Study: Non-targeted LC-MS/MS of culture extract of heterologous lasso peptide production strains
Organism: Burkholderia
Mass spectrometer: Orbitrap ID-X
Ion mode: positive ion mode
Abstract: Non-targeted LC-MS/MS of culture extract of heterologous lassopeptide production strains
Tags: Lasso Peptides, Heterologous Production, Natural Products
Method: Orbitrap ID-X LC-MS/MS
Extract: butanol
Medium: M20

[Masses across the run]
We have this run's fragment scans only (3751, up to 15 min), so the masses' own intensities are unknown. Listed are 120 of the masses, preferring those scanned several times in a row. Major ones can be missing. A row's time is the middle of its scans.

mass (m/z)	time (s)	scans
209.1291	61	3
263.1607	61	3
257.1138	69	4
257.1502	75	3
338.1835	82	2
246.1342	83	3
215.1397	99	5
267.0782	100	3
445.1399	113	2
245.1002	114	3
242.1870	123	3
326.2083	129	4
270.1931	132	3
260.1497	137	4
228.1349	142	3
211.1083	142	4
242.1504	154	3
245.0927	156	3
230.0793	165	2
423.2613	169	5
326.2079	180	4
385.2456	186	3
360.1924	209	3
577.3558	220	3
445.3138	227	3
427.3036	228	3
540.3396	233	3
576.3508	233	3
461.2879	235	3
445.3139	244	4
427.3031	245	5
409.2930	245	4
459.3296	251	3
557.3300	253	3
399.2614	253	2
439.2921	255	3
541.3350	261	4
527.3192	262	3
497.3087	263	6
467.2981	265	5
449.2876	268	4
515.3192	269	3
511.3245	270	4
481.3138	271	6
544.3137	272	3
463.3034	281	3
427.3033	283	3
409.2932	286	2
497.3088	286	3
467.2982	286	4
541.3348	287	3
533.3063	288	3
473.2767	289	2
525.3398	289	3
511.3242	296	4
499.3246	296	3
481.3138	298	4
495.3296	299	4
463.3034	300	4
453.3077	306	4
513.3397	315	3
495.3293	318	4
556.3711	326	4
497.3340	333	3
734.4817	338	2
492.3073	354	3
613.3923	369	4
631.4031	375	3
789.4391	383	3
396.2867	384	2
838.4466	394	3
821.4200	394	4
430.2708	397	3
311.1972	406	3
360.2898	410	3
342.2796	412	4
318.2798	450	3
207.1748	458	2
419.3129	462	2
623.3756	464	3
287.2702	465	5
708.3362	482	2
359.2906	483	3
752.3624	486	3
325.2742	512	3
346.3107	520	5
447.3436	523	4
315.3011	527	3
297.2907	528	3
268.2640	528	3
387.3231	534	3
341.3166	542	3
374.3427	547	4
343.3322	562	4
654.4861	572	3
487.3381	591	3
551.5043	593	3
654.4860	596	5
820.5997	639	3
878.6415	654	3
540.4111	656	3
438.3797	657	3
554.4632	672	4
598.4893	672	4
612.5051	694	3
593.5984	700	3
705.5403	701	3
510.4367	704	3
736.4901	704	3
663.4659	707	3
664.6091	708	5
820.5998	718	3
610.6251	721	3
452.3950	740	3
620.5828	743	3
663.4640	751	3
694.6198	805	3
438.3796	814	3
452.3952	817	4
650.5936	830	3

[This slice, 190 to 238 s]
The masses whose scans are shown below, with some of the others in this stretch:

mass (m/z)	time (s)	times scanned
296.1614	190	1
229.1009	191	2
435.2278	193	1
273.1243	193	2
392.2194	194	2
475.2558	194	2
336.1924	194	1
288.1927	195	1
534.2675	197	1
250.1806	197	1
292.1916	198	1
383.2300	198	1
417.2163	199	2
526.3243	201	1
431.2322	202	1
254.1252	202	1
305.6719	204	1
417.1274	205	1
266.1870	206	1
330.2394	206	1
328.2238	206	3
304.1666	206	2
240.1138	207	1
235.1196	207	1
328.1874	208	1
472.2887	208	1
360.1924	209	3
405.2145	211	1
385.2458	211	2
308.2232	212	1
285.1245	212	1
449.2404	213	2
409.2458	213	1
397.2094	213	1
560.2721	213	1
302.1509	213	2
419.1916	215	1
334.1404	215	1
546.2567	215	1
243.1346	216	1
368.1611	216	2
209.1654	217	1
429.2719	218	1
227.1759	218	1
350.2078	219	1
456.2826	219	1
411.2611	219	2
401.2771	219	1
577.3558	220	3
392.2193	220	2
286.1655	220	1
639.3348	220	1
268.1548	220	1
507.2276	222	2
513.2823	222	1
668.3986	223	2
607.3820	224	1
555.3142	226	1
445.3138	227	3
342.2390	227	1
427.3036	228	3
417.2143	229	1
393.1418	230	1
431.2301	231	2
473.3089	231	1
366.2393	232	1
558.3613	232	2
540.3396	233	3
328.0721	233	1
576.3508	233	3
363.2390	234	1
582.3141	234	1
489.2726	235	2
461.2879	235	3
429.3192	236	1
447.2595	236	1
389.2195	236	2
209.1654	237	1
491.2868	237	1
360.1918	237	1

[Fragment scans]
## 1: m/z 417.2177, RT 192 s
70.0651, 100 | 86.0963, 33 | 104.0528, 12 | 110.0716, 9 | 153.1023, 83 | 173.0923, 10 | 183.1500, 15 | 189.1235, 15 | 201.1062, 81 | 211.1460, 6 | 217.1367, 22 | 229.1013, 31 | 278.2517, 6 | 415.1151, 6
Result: C18H33N4O5S+; most likely C18H32N4O5S as [M+H]+. No structure assigned.
Ranked candidates for C18H32N4O5S [M+H]+:
CSCCC(NC(=O)C1CCCN1)C(=O)NC(CC(C)C)C(=O)NCC(=O)O (in silico), p=0.12
something else, p=0.88
Annotated peaks:
70.0651 = C4H8N+
86.0963 = C5H12N+
104.0528 = C4H10NS+
110.0716 = C5H8N3+
153.1023 = C8H13N2O+
173.0923 = C7H13N2O3+
183.1500 = C10H19N2O+
189.1235 = C8H17N2O3+
201.1062 = C9H17N2OS+
217.1367 = C10H21N2OS+

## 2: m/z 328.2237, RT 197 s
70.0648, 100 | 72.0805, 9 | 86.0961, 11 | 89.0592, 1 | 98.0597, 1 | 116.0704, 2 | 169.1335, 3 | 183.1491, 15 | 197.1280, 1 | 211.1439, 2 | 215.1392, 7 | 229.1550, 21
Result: C16H30N3O4+; most likely C16H29N3O4 as [M+H]+. No structure assigned.
Ranked candidates for C16H29N3O4 [M+H]+:
Ile-Pro-Val, CCC(C)C(N)C(=O)N1CCCC1C(=O)NC(C(=O)O)C(C)C, p=0.28
Leu-Pro-Val, CC(C)CC(N)C(=O)N1CCCC1C(=O)NC(C(=O)O)C(C)C, p=0.10
CCC(C)C(NC(=O)C1CCCN1C(=O)C(N)C(C)C)C(=O)O, p=0.03
something else, p=0.59
Annotated peaks:
70.0648 = C4H8N+
72.0805 = C4H10N+
86.0961 = C5H12N+
183.1491 = C10H19N2O+
215.1392 = C10H19N2O3+
229.1550 = C11H21N2O3+ (C5H9NO lost)

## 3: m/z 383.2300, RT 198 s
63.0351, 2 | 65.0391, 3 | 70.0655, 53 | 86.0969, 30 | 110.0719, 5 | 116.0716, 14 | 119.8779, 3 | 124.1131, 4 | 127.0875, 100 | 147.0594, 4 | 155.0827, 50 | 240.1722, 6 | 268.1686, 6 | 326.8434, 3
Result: C18H31N4O5+; most likely C18H30N4O5 as [M+H]+. No structure assigned. A better scan would help confirm this.
Ranked candidates for C18H30N4O5 [M+H]+:
CCC(C)C(NC(=O)C1CCCN1C(=O)CN)C(=O)N1CCCC1C(=O)O, p=0.19
CC(C)CC(NC(=O)C1CCCN1C(=O)CN)C(=O)N1CCCC1C(=O)O (in silico), p=0.07
something else, p=0.74
Annotated peaks:
70.0655 = C4H8N+
86.0969 = C5H12N+
110.0719 = C5H8N3+
116.0716 = C5H10NO2+
127.0875 = C6H11N2O+

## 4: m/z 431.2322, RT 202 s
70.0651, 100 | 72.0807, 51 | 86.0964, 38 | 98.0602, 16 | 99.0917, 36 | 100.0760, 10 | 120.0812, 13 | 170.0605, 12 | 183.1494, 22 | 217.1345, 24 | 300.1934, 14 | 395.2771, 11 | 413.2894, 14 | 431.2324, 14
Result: By mass alone: 120.0812 C8H10N+, 100.0760 C5H10NO+, 99.0917 C5H11N2+, 98.0602 C5H8NO+, 86.0964 C5H12N+, 72.0807 C4H10N+, 70.0651 C4H8N+.

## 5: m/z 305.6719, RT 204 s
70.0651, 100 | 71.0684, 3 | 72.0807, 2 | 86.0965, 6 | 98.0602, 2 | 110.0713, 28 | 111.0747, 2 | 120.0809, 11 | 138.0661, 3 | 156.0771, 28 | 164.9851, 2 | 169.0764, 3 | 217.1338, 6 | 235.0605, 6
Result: By mass alone: 86.0965 C5H12N+, 70.0651 C4H8N+.

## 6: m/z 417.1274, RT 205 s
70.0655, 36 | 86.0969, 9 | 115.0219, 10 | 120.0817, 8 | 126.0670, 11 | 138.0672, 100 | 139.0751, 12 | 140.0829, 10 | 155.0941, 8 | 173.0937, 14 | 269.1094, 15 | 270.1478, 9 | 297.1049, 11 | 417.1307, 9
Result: By mass alone: 86.0969 C5H12N+, 70.0655 C4H8N+. Tentative formulas, best first: C18H22N2NaO8+ 0.25.

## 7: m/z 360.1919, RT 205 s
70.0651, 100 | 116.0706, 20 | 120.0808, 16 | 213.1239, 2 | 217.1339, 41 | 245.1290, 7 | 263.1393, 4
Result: [M+H]+ of C19H25N3O4; probably Pro-Phe-Pro, O=C(NC(Cc1ccccc1)C(=O)N1CCCC1C(=O)O)C1CCCN1 or a near isomer. Likely class: Polypeptides.
Annotated peaks:
70.0651 = C4H8N+
116.0706 = C5H10NO2+
120.0808 = C8H10N+
217.1339 = C13H17N2O+
245.1290 = C14H17N2O2+

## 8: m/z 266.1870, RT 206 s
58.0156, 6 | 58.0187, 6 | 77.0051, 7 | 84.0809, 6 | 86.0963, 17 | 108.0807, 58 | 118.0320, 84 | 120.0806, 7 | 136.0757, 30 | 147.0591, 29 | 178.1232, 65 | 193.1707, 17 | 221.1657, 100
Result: Tentative composition C14H24N3O2+.
Annotated peaks:
84.0809 = C5H10N+
86.0963 = C5H12N+
108.0807 = C7H10N+
120.0806 = C8H10N+
136.0757 = C8H10NO+
178.1232 = C11H16NO+ (C3H8N2O lost)
193.1707 = C12H21N2+ (C2H3NO2 lost)
221.1657 = C13H21N2O+ (CH3NO lost)

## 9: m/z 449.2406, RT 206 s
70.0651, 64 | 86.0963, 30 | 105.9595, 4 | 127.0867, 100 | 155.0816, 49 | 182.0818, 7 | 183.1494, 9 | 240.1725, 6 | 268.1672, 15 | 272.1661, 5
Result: C22H33N4O6+; most likely C22H32N4O6 as [M+H]+. No structure assigned. Likely class: Polypeptides.
Ranked candidates for C22H32N4O6 [M+H]+:
CCC(C)C(NC(=O)C1CCCN1C(=O)CN)C(=O)NC(Cc1ccc(O)cc1)C(=O)O (in silico), p=0.07
CC(C)CC(NC(=O)C1CCCN1C(=O)CN)C(=O)NC(Cc1ccc(O)cc1)C(=O)O (in silico), p=0.03
something else, p=0.90
Annotated peaks:
70.0651 = C4H8N+
86.0963 = C5H12N+
127.0867 = C6H11N2O+
155.0816 = C7H11N2O2+
182.0818 = C9H12NO3+
183.1494 = C10H19N2O+

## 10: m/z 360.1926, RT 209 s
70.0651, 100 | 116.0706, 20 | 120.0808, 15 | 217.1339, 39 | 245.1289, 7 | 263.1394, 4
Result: [M+H]+ of C19H25N3O4; probably Pro-Phe-Pro, O=C(NC(Cc1ccccc1)C(=O)N1CCCC1C(=O)O)C1CCCN1 or a near isomer. Likely class: Polypeptides.
Annotated peaks:
70.0651 = C4H8N+
116.0706 = C5H10NO2+
120.0808 = C8H10N+
217.1339 = C13H17N2O+
245.1289 = C14H17N2O2+
263.1394 = C14H19N2O3+ (C5H7NO lost)

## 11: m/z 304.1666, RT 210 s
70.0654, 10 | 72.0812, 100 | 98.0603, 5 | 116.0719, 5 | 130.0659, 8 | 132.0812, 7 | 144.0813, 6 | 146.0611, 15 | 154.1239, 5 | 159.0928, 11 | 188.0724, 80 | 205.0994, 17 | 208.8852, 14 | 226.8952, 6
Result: Ion formula C16H22N3O3+; adduct and structure open. A better scan would help confirm this.

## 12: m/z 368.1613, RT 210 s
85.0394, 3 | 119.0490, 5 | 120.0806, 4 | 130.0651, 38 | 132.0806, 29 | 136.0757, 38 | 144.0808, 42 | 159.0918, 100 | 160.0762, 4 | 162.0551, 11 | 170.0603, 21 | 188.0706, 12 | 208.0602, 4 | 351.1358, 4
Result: [M+H]+ of C20H21N3O4; probably Tryptophyltyrosine, NC(Cc1c[nH]c2ccccc12)C(=O)NC(Cc1ccc(O)cc1)C(=O)O or a near isomer. Likely class: Carboxylic acids and derivatives.
Annotated peaks:
119.0490 = C8H7O+
120.0806 = C8H10N+
130.0651 = C9H8N+
132.0806 = C9H10N+
136.0757 = C8H10NO+
144.0808 = C10H10N+
159.0918 = C10H11N2+
162.0551 = C9H8NO2+
170.0603 = C11H8NO+
188.0706 = C11H10NO2+
208.0602 = C10H10NO4+

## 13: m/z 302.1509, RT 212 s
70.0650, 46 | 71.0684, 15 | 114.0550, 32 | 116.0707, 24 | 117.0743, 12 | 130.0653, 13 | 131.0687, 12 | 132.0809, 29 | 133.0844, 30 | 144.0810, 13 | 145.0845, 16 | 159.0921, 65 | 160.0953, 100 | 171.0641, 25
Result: Ion formula C16H20N3O3+; adduct and structure open. Likely class: Carboxylic acids and derivatives.
Annotated peaks:
70.0650 = C4H8N+
114.0550 = C5H8NO2+
116.0707 = C5H10NO2+
130.0653 = C9H8N+
132.0809 = C9H10N+
144.0810 = C10H10N+
159.0921 = C10H11N2+
171.0641 = C6H9N3O3+•

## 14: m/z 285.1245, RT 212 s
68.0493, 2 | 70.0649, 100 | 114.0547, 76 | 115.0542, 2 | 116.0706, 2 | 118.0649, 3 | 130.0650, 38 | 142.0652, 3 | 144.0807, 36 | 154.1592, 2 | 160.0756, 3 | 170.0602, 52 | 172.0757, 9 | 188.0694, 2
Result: Ion formula C16H17N2O3+; adduct and structure open. Likely class: Carboxylic acids and derivatives.
Ranked candidates for C16H18N2O4 [M+H-H2O]+:
O=C(O)C1CCCN1C(=O)C(O)Cc1c[nH]c2ccccc12 (in silico), p=0.13
something else, p=0.87
Annotated peaks:
70.0649 = C4H8N+
114.0547 = C5H8NO2+
130.0650 = C9H8N+
144.0807 = C10H10N+
170.0602 = C11H8NO+
172.0757 = C11H10NO+

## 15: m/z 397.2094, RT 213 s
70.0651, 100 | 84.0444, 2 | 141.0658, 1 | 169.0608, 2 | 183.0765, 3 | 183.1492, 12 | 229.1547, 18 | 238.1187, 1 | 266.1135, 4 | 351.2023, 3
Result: C18H29N4O6+; most likely C18H28N4O6 as [M+H]+. No structure assigned. Likely class: Polypeptides.
Ranked candidates for C18H28N4O6 [M+H]+:
CCC(C)C(NC(=O)C1CCCN1C(=O)CNC(=O)C1CCC(=O)N1)C(=O)O (in silico), p=0.11
CC(C)CC(NC(=O)C1CCCN1C(=O)CNC(=O)C1CCC(=O)N1)C(=O)O (in silico), p=0.03
something else, p=0.86
Annotated peaks:
70.0651 = C4H8N+
183.1492 = C10H19N2O+
229.1547 = C11H21N2O3+

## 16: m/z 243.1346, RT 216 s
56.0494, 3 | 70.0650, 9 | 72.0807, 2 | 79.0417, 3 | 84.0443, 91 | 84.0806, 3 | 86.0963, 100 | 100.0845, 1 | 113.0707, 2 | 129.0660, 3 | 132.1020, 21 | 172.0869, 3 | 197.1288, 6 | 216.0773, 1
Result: Ion formula C11H19N2O4+; adduct and structure open. Likely class: Carboxylic acids and derivatives.
Annotated peaks:
70.0650 = C4H8N+
84.0443 = C4H6NO+
86.0963 = C5H12N+
132.1020 = C6H14NO2+
197.1288 = C10H17N2O2+ (CH2O2 lost)

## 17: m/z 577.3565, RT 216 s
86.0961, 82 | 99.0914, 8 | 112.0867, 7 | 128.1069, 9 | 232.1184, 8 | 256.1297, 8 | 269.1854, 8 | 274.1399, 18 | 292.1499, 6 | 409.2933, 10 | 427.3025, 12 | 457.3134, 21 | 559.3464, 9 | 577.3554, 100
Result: Mass differences fit H2O to 559.3464. By mass alone: 128.1069 C7H14NO+, 112.0867 C5H10N3+, 99.0914 C5H11N2+, 86.0961 C5H12N+. Tentative formulas, best first: C25H49N6O9+ 0.37.

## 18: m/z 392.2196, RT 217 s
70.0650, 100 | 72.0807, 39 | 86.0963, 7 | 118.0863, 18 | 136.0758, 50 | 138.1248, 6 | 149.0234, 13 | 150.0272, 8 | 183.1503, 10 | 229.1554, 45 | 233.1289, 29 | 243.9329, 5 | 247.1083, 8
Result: [M+H]+ of C20H29N3O5; a weak lead is Tyr-Pro-Ile, CCC(C)C(NC(=O)C1CCCN1C(=O)C(N)Cc1ccc(O)cc1)C(=O)O or something close to it.
Ranked candidates for C20H29N3O5 [M+H]+:
Tyr-Pro-Ile, CCC(C)C(NC(=O)C1CCCN1C(=O)C(N)Cc1ccc(O)cc1)C(=O)O, p=0.18
Tyr-Pro-Leu, CC(C)CC(NC(=O)C1CCCN1C(=O)C(N)Cc1ccc(O)cc1)C(=O)O, p=0.18
something else, p=0.64
Annotated peaks:
70.0650 = C4H8N+
72.0807 = C4H10N+
86.0963 = C5H12N+
118.0863 = C5H12NO2+
136.0758 = C8H10NO+
149.0234 = C8H5O3+
229.1554 = C11H21N2O3+
233.1289 = C13H17N2O2+
247.1083 = C13H15N2O3+

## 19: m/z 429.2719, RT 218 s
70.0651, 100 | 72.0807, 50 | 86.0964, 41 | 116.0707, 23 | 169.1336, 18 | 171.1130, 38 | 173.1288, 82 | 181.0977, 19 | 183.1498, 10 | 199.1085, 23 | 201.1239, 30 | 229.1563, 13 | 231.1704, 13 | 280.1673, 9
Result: C20H37N4O6+; most likely C20H36N4O6 as [M+H]+. No structure assigned.
Annotated peaks:
70.0651 = C4H8N+
72.0807 = C4H10N+
86.0964 = C5H12N+
116.0707 = C5H10NO2+
169.1336 = C9H17N2O+
171.1130 = C8H15N2O2+
173.1288 = C8H17N2O2+
181.0977 = C9H13N2O2+
183.1498 = C10H19N2O+
199.1085 = C9H15N2O3+
201.1239 = C9H17N2O3+
229.1563 = C14H19N3+•
231.1704 = C11H23N2O3+

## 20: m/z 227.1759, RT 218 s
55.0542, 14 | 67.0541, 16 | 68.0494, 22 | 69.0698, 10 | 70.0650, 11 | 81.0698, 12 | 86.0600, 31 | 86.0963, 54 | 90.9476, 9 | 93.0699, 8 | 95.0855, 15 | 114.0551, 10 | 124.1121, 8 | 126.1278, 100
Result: Ion formula C12H23N2O2+; adduct and structure open.
Annotated peaks:
55.0542 = C4H7+
67.0541 = C5H7+
68.0494 = C4H6N+
69.0698 = C5H9+
70.0650 = C4H8N+
81.0698 = C6H9+
86.0600 = C4H8NO+
86.0963 = C5H12N+
93.0699 = C7H9+
95.0855 = C7H11+
114.0551 = C5H8NO2+
124.1121 = C8H14N+
126.1278 = C8H16N+

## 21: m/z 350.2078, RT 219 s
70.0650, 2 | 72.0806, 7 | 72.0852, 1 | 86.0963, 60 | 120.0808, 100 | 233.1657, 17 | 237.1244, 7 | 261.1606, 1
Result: [M+H]+ of C18H27N3O4; a weak lead is Phe-Ile-Ala, CCC(C)C(NC(=O)C(N)Cc1ccccc1)C(=O)NC(C)C(=O)O or something close to it. Likely class: Polypeptides.
Ranked candidates for C18H27N3O4 [M+H]+:
Phe-Ile-Ala, CCC(C)C(NC(=O)C(N)Cc1ccccc1)C(=O)NC(C)C(=O)O, p=0.06
Leu-Phe-Ala, CC(C)CC(N)C(=O)NC(Cc1ccccc1)C(=O)NC(C)C(=O)O, p=0.06
Ile-Phe-Ala, CCC(C)C(N)C(=O)NC(Cc1ccccc1)C(=O)NC(C)C(=O)O, p=0.04
Phe-Ala-Ile, CCC(C)C(NC(=O)C(C)NC(=O)C(N)Cc1ccccc1)C(=O)O, p=0.03
something else, p=0.81
Annotated peaks:
72.0806 = C4H10N+
86.0963 = C5H12N+
120.0808 = C8H10N+
233.1657 = C14H21N2O+
237.1244 = C12H17N2O3+

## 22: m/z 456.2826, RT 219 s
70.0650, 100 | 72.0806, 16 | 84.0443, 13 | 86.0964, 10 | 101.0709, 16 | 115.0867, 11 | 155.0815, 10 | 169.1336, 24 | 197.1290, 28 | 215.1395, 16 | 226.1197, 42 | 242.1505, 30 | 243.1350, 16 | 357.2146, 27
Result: C21H38N5O6+; most likely C21H37N5O6 as [M+H]+. No structure assigned.
Annotated peaks:
70.0650 = C4H8N+
72.0806 = C4H10N+
84.0443 = C4H6NO+
86.0964 = C5H12N+
101.0709 = C4H9N2O+
115.0867 = C5H11N2O+
155.0815 = C7H11N2O2+
169.1336 = C9H17N2O+
197.1290 = C10H17N2O2+
215.1395 = C10H19N2O3+
242.1505 = C11H20N3O3+
243.1350 = C11H19N2O4+

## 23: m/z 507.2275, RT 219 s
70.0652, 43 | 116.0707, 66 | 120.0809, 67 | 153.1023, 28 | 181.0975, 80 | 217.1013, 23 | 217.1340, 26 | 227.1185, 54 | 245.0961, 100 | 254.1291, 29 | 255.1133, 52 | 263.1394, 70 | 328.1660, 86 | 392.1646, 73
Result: C24H35N4O6S+; most likely C24H34N4O6S as [M+H]+. No structure assigned. Likely class: Polypeptides.
Ranked candidates for C24H34N4O6S [M+H]+:
CS(=O)CCC(N)C(=O)N1CCCC1C(=O)NC(Cc1ccccc1)C(=O)N1CCCC1C(=O)O (in silico), p=0.11
something else, p=0.89
Annotated peaks:
70.0652 = C4H8N+
116.0707 = C5H10NO2+
120.0809 = C8H10N+
153.1023 = C8H13N2O+
181.0975 = C9H13N2O2+
217.1340 = C13H17N2O+
227.1185 = C14H15N2O+
254.1291 = C15H16N3O+
263.1394 = C14H19N2O3+
328.1660 = C18H22N3O3+
392.1646 = C19H26N3O4S+

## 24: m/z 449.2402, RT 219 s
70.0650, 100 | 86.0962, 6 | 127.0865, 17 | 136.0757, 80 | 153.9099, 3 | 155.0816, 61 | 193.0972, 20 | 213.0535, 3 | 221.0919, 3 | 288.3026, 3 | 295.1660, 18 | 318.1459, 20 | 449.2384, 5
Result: C22H33N4O6+; most likely C22H32N4O6 as [M+H]+. No structure assigned. Likely class: Polypeptides.
Ranked candidates for C22H32N4O6 [M+H]+:
CCC(C)C(NC(=O)CNC(=O)C1CCCN1C(=O)C(N)Cc1ccc(O)cc1)C(=O)O, p=0.15
CC(C)CC(NC(=O)CNC(=O)C1CCCN1C(=O)C(N)Cc1ccc(O)cc1)C(=O)O (in silico), p=0.04
something else, p=0.81
Annotated peaks:
70.0650 = C4H8N+
86.0962 = C5H12N+
127.0865 = C6H11N2O+
136.0757 = C8H10NO+
155.0816 = C7H11N2O2+
193.0972 = C10H13N2O2+
295.1660 = C15H23N2O4+
318.1459 = C16H20N3O4+
449.2384 = C22H33N4O6+ (precursor)

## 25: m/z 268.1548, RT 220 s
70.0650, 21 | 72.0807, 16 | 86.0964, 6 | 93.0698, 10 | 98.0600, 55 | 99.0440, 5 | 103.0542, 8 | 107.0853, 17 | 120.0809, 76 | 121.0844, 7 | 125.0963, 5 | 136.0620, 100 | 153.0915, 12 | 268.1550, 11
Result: Ion formula C14H22NO4+; adduct and structure open. A better scan would help confirm this.
Annotated peaks:
70.0650 = C4H8N+
72.0807 = C4H10N+
86.0964 = C5H12N+
93.0698 = C7H9+
98.0600 = C5H8NO+
99.0440 = C5H7O2+
103.0542 = C8H7+
107.0853 = C8H11+
120.0809 = C8H10N+
125.0963 = C8H13O+
153.0915 = C9H13O2+
268.1550 = C14H22NO4+ (precursor)

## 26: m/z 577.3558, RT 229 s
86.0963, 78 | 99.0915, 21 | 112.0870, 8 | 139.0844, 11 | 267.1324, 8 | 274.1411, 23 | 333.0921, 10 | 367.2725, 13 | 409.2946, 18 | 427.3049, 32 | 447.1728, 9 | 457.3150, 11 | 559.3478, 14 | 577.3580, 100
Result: By mass alone: 112.0870 C5H10N3+, 99.0915 C5H11N2+, 86.0963 C5H12N+.

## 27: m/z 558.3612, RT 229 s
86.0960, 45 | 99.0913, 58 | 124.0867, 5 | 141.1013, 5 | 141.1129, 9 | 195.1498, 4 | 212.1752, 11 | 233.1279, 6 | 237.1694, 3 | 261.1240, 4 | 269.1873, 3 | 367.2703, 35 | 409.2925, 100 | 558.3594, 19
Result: By mass alone: 141.1129 C6H13N4+, 124.0867 C6H10N3+, 99.0913 C5H11N2+, 86.0960 C5H12N+.

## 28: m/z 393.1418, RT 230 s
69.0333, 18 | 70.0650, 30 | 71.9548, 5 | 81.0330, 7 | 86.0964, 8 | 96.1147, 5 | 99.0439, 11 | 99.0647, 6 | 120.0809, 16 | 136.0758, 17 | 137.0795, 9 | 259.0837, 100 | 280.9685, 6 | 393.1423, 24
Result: [M+H]+ of C17H20N4O7; a weak lead is Cc1cc2nc3c(=O)[nH]c(=O)nc-3n(CC(O)C(O)C(O)CO)c2cc1CO or something close to it.
Ranked candidates for C17H20N4O7 [M+H]+:
Cc1cc2nc3c(=O)[nH]c(=O)nc-3n(CC(O)C(O)C(O)CO)c2cc1CO, p=0.35
COc1cc2c(cc1C)nc1c(=O)[nH]c(=O)nc-1n2CC(O)C(O)C(O)CO, p=0.15
Riboflavol, Cc1cc2nc3c(=O)n(O)c(=O)nc-3n(CC(O)C(O)C(O)CO)c2cc1C, p=0.05
something else, p=0.45
Annotated peaks:
69.0333 = C4H5O+
70.0650 = C4H8N+
81.0330 = C5H5O+
86.0964 = C5H12N+
99.0439 = C5H7O2+
120.0809 = C8H10N+
136.0758 = C8H10NO+
393.1423 = C17H21N4O7+ (precursor)

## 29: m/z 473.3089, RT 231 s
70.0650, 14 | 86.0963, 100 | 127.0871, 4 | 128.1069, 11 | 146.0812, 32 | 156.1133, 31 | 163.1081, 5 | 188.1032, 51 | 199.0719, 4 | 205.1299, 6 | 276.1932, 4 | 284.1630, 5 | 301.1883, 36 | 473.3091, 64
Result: C21H41N6O6+; most likely C21H40N6O6 as [M+H]+. No structure assigned.
Annotated peaks:
70.0650 = C4H8N+
86.0963 = C5H12N+
127.0871 = C6H11N2O+
128.1069 = C7H14NO+
146.0812 = C6H12NO3+
156.1133 = C7H14N3O+
163.1081 = C6H15N2O3+
188.1032 = C7H14N3O3+
205.1299 = C7H17N4O3+
473.3091 = C21H41N6O6+ (precursor)

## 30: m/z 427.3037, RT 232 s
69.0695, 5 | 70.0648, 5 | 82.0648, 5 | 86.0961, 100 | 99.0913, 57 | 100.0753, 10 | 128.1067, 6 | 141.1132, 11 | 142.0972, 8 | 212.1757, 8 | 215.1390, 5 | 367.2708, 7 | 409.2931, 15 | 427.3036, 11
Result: [M+H]+, C20H38N6O4, CC(=O)NC(CC(C)C)C(=O)NC(CC(C)C)C(=O)NC(C=O)CCCN=C(N)N, leupeptin [level 2] Stereochemistry is not determined.
Annotated peaks:
82.0648 = C5H8N+
86.0961 = C5H12N+
99.0913 = C5H11N2+
100.0753 = C5H10NO+
128.1067 = C7H14NO+
141.1132 = C6H13N4+
142.0972 = C6H12N3O+
212.1757 = C11H22N3O+
367.2708 = C19H35N4O3+ (CH4N2O lost)
409.2931 = C20H37N6O3+ (H2O lost)
427.3036 = C20H39N6O4+ (precursor)

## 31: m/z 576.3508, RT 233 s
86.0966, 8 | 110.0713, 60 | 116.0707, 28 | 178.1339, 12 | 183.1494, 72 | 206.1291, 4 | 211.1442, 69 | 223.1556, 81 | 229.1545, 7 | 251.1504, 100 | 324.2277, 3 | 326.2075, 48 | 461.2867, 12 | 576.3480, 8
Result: C28H46N7O6+; most likely C28H45N7O6 as [M+H]+. No structure assigned. Likely class: Polypeptides.
Annotated peaks:
86.0966 = C5H12N+
110.0713 = C5H8N3+
116.0707 = C5H10NO2+
178.1339 = C10H16N3+
183.1494 = C10H19N2O+
211.1442 = C11H19N2O2+
223.1556 = C11H19N4O+
229.1545 = C11H21N2O3+
251.1504 = C12H19N4O2+
461.2867 = C23H37N6O4+
576.3480 = C28H46N7O6+ (precursor)

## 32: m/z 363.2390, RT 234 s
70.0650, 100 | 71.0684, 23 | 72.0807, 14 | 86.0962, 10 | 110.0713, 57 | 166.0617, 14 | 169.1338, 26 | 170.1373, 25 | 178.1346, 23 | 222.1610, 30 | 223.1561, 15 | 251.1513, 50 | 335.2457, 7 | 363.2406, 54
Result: By mass alone: 169.1338 C9H17N2O+, 110.0713 C5H8N3+, 86.0962 C5H12N+, 72.0807 C4H10N+, 70.0650 C4H8N+. Tentative formulas, best first: C19H31N4O3+ 0.26.

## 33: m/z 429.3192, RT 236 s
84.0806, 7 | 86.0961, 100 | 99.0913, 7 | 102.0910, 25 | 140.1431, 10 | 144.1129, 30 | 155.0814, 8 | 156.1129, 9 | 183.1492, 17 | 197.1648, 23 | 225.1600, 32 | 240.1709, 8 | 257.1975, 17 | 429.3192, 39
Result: C20H41N6O4+; most likely C20H40N6O4 as [M+H]+. No structure assigned. Likely class: Carboxylic acids and derivatives.
Ranked candidates for C20H40N6O4 [M+H]+:
Acetyl-leucyl-leucyl-argininol, CC(=O)NC(CC(C)C)C(=O)NC(CC(C)C)C(=O)NC(CO)CCCNC(=N)N, p=0.18
Acetyl-leucyl-isoleucyl-argininol, CCC(C)C(NC(=O)C(CC(C)C)NC(C)=O)C(=O)NC(CO)CCCNC(=N)N, p=0.10
something else, p=0.72
Annotated peaks:
84.0806 = C5H10N+
86.0961 = C5H12N+
99.0913 = C5H11N2+
102.0910 = C5H12NO+
140.1431 = C9H18N+
144.1129 = C6H14N3O+
155.0814 = C7H11N2O2+
156.1129 = C7H14N3O+
183.1492 = C10H19N2O+
197.1648 = C11H21N2O+
225.1600 = C12H21N2O2+
240.1709 = C12H22N3O2+
257.1975 = C12H25N4O2+
429.3192 = C20H41N6O4+ (precursor)

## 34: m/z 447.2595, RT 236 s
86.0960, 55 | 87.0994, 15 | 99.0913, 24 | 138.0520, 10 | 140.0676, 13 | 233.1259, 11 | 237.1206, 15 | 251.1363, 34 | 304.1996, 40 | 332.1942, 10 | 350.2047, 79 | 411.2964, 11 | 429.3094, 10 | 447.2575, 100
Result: C21H36N4NaO5+; most likely C21H36N4O5 as [M+Na]+. No structure assigned. This ion alone may not settle the call.
Annotated peaks:
86.0960 = C5H12N+
99.0913 = C5H11N2+
138.0520 = C5H9NNaO2+
233.1259 = C11H18N2NaO2+
237.1206 = C10H18N2NaO3+
251.1363 = C11H20N2NaO3+
304.1996 = C15H27N3NaO2+
332.1942 = C16H27N3NaO3+
350.2047 = C16H29N3NaO4+ (C5H7NO lost)
447.2575 = C21H36N4NaO5+ (precursor)

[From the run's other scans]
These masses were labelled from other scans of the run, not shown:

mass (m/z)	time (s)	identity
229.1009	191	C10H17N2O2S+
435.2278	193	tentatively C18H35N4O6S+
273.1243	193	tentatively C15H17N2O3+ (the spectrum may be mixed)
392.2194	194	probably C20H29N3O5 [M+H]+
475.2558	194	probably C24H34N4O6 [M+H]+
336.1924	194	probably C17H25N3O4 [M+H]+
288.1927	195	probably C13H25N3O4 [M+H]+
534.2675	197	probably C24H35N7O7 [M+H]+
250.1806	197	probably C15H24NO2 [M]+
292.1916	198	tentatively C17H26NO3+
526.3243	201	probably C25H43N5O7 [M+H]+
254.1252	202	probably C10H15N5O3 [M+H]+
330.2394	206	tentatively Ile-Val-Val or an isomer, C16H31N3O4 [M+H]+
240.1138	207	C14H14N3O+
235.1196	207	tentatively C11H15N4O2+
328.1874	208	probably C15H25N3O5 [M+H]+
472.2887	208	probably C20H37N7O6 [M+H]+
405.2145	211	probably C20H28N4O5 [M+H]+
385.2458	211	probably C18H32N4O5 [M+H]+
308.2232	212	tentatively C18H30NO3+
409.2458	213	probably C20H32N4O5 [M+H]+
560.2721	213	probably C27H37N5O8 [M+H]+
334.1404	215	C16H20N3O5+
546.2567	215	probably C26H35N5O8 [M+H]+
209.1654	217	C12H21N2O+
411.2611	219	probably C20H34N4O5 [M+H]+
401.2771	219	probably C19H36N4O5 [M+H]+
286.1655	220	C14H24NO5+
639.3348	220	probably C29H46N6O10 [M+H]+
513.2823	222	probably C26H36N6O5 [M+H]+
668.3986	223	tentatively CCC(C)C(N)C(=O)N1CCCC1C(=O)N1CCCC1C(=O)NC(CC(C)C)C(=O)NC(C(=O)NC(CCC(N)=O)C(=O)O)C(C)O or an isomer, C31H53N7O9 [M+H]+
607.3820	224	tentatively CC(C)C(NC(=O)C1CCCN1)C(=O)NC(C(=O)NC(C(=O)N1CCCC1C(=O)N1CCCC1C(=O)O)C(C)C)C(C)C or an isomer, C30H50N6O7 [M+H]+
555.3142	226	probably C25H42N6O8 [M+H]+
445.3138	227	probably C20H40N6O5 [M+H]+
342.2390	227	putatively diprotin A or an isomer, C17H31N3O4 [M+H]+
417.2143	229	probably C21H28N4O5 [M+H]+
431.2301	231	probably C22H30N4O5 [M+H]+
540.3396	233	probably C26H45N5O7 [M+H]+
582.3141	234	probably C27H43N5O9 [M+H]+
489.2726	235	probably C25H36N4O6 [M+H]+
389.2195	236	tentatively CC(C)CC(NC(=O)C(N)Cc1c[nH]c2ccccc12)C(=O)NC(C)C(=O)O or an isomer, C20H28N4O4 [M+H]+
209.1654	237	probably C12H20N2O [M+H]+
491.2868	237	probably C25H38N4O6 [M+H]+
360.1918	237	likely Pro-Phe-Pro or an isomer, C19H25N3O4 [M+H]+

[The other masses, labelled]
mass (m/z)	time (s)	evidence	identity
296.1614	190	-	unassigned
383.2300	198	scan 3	probably C18H30N4O5 [M+H]+
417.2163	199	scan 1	probably C18H32N4O5S [M+H]+
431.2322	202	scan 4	unassigned
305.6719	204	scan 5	unassigned
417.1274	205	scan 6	unassigned
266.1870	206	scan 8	tentatively C14H24N3O2+
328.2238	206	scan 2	probably C16H29N3O4 [M+H]+
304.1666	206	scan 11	probably C16H22N3O3+
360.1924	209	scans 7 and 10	likely Pro-Phe-Pro or an isomer, C19H25N3O4 [M+H]+
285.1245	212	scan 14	C16H17N2O3+
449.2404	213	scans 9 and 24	probably C22H32N4O6 [M+H]+
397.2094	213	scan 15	probably C18H28N4O6 [M+H]+
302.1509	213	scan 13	C16H20N3O3+
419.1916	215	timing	probably [M+Na]+ of the molecule that gives 397.2094 (C18H28N4O6)
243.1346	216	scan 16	C11H19N2O4+
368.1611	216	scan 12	likely Tryptophyltyrosine or an isomer, C20H21N3O4 [M+H]+
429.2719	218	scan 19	probably C20H36N4O6 [M+H]+
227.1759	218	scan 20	C12H23N2O2+
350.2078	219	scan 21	tentatively Phe-Ile-Ala or an isomer, C18H27N3O4 [M+H]+
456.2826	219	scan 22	probably C21H37N5O6 [M+H]+
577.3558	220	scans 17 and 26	unassigned
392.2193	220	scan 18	tentatively Tyr-Pro-Ile or an isomer, C20H29N3O5 [M+H]+
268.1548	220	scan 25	probably C14H22NO4+
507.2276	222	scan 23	probably C24H34N4O6S [M+H]+
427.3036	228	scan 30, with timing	putatively leupeptin or an isomer, C20H38N6O4 [M+H]+, though it may just be [M+H-H2O]+ of the molecule that gives 445.3138 (C20H40N6O5)
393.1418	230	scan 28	tentatively Cc1cc2nc3c(=O)[nH]c(=O)nc-3n(CC(O)C(O)C(O)CO)c2cc1CO or an isomer, C17H20N4O7 [M+H]+
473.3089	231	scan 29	probably C21H40N6O6 [M+H]+
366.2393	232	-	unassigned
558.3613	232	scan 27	unassigned
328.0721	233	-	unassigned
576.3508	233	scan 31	probably C28H45N7O6 [M+H]+
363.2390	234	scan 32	unassigned
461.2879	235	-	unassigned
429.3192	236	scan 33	probably C20H40N6O4 [M+H]+
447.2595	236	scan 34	probably C21H36N4O5 [M+Na]+

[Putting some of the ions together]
- At 213 s, 2 masses probably come from one molecule, C18H28N4O6: 397.2094 [M+H]+ and 419.1916 [M+Na]+.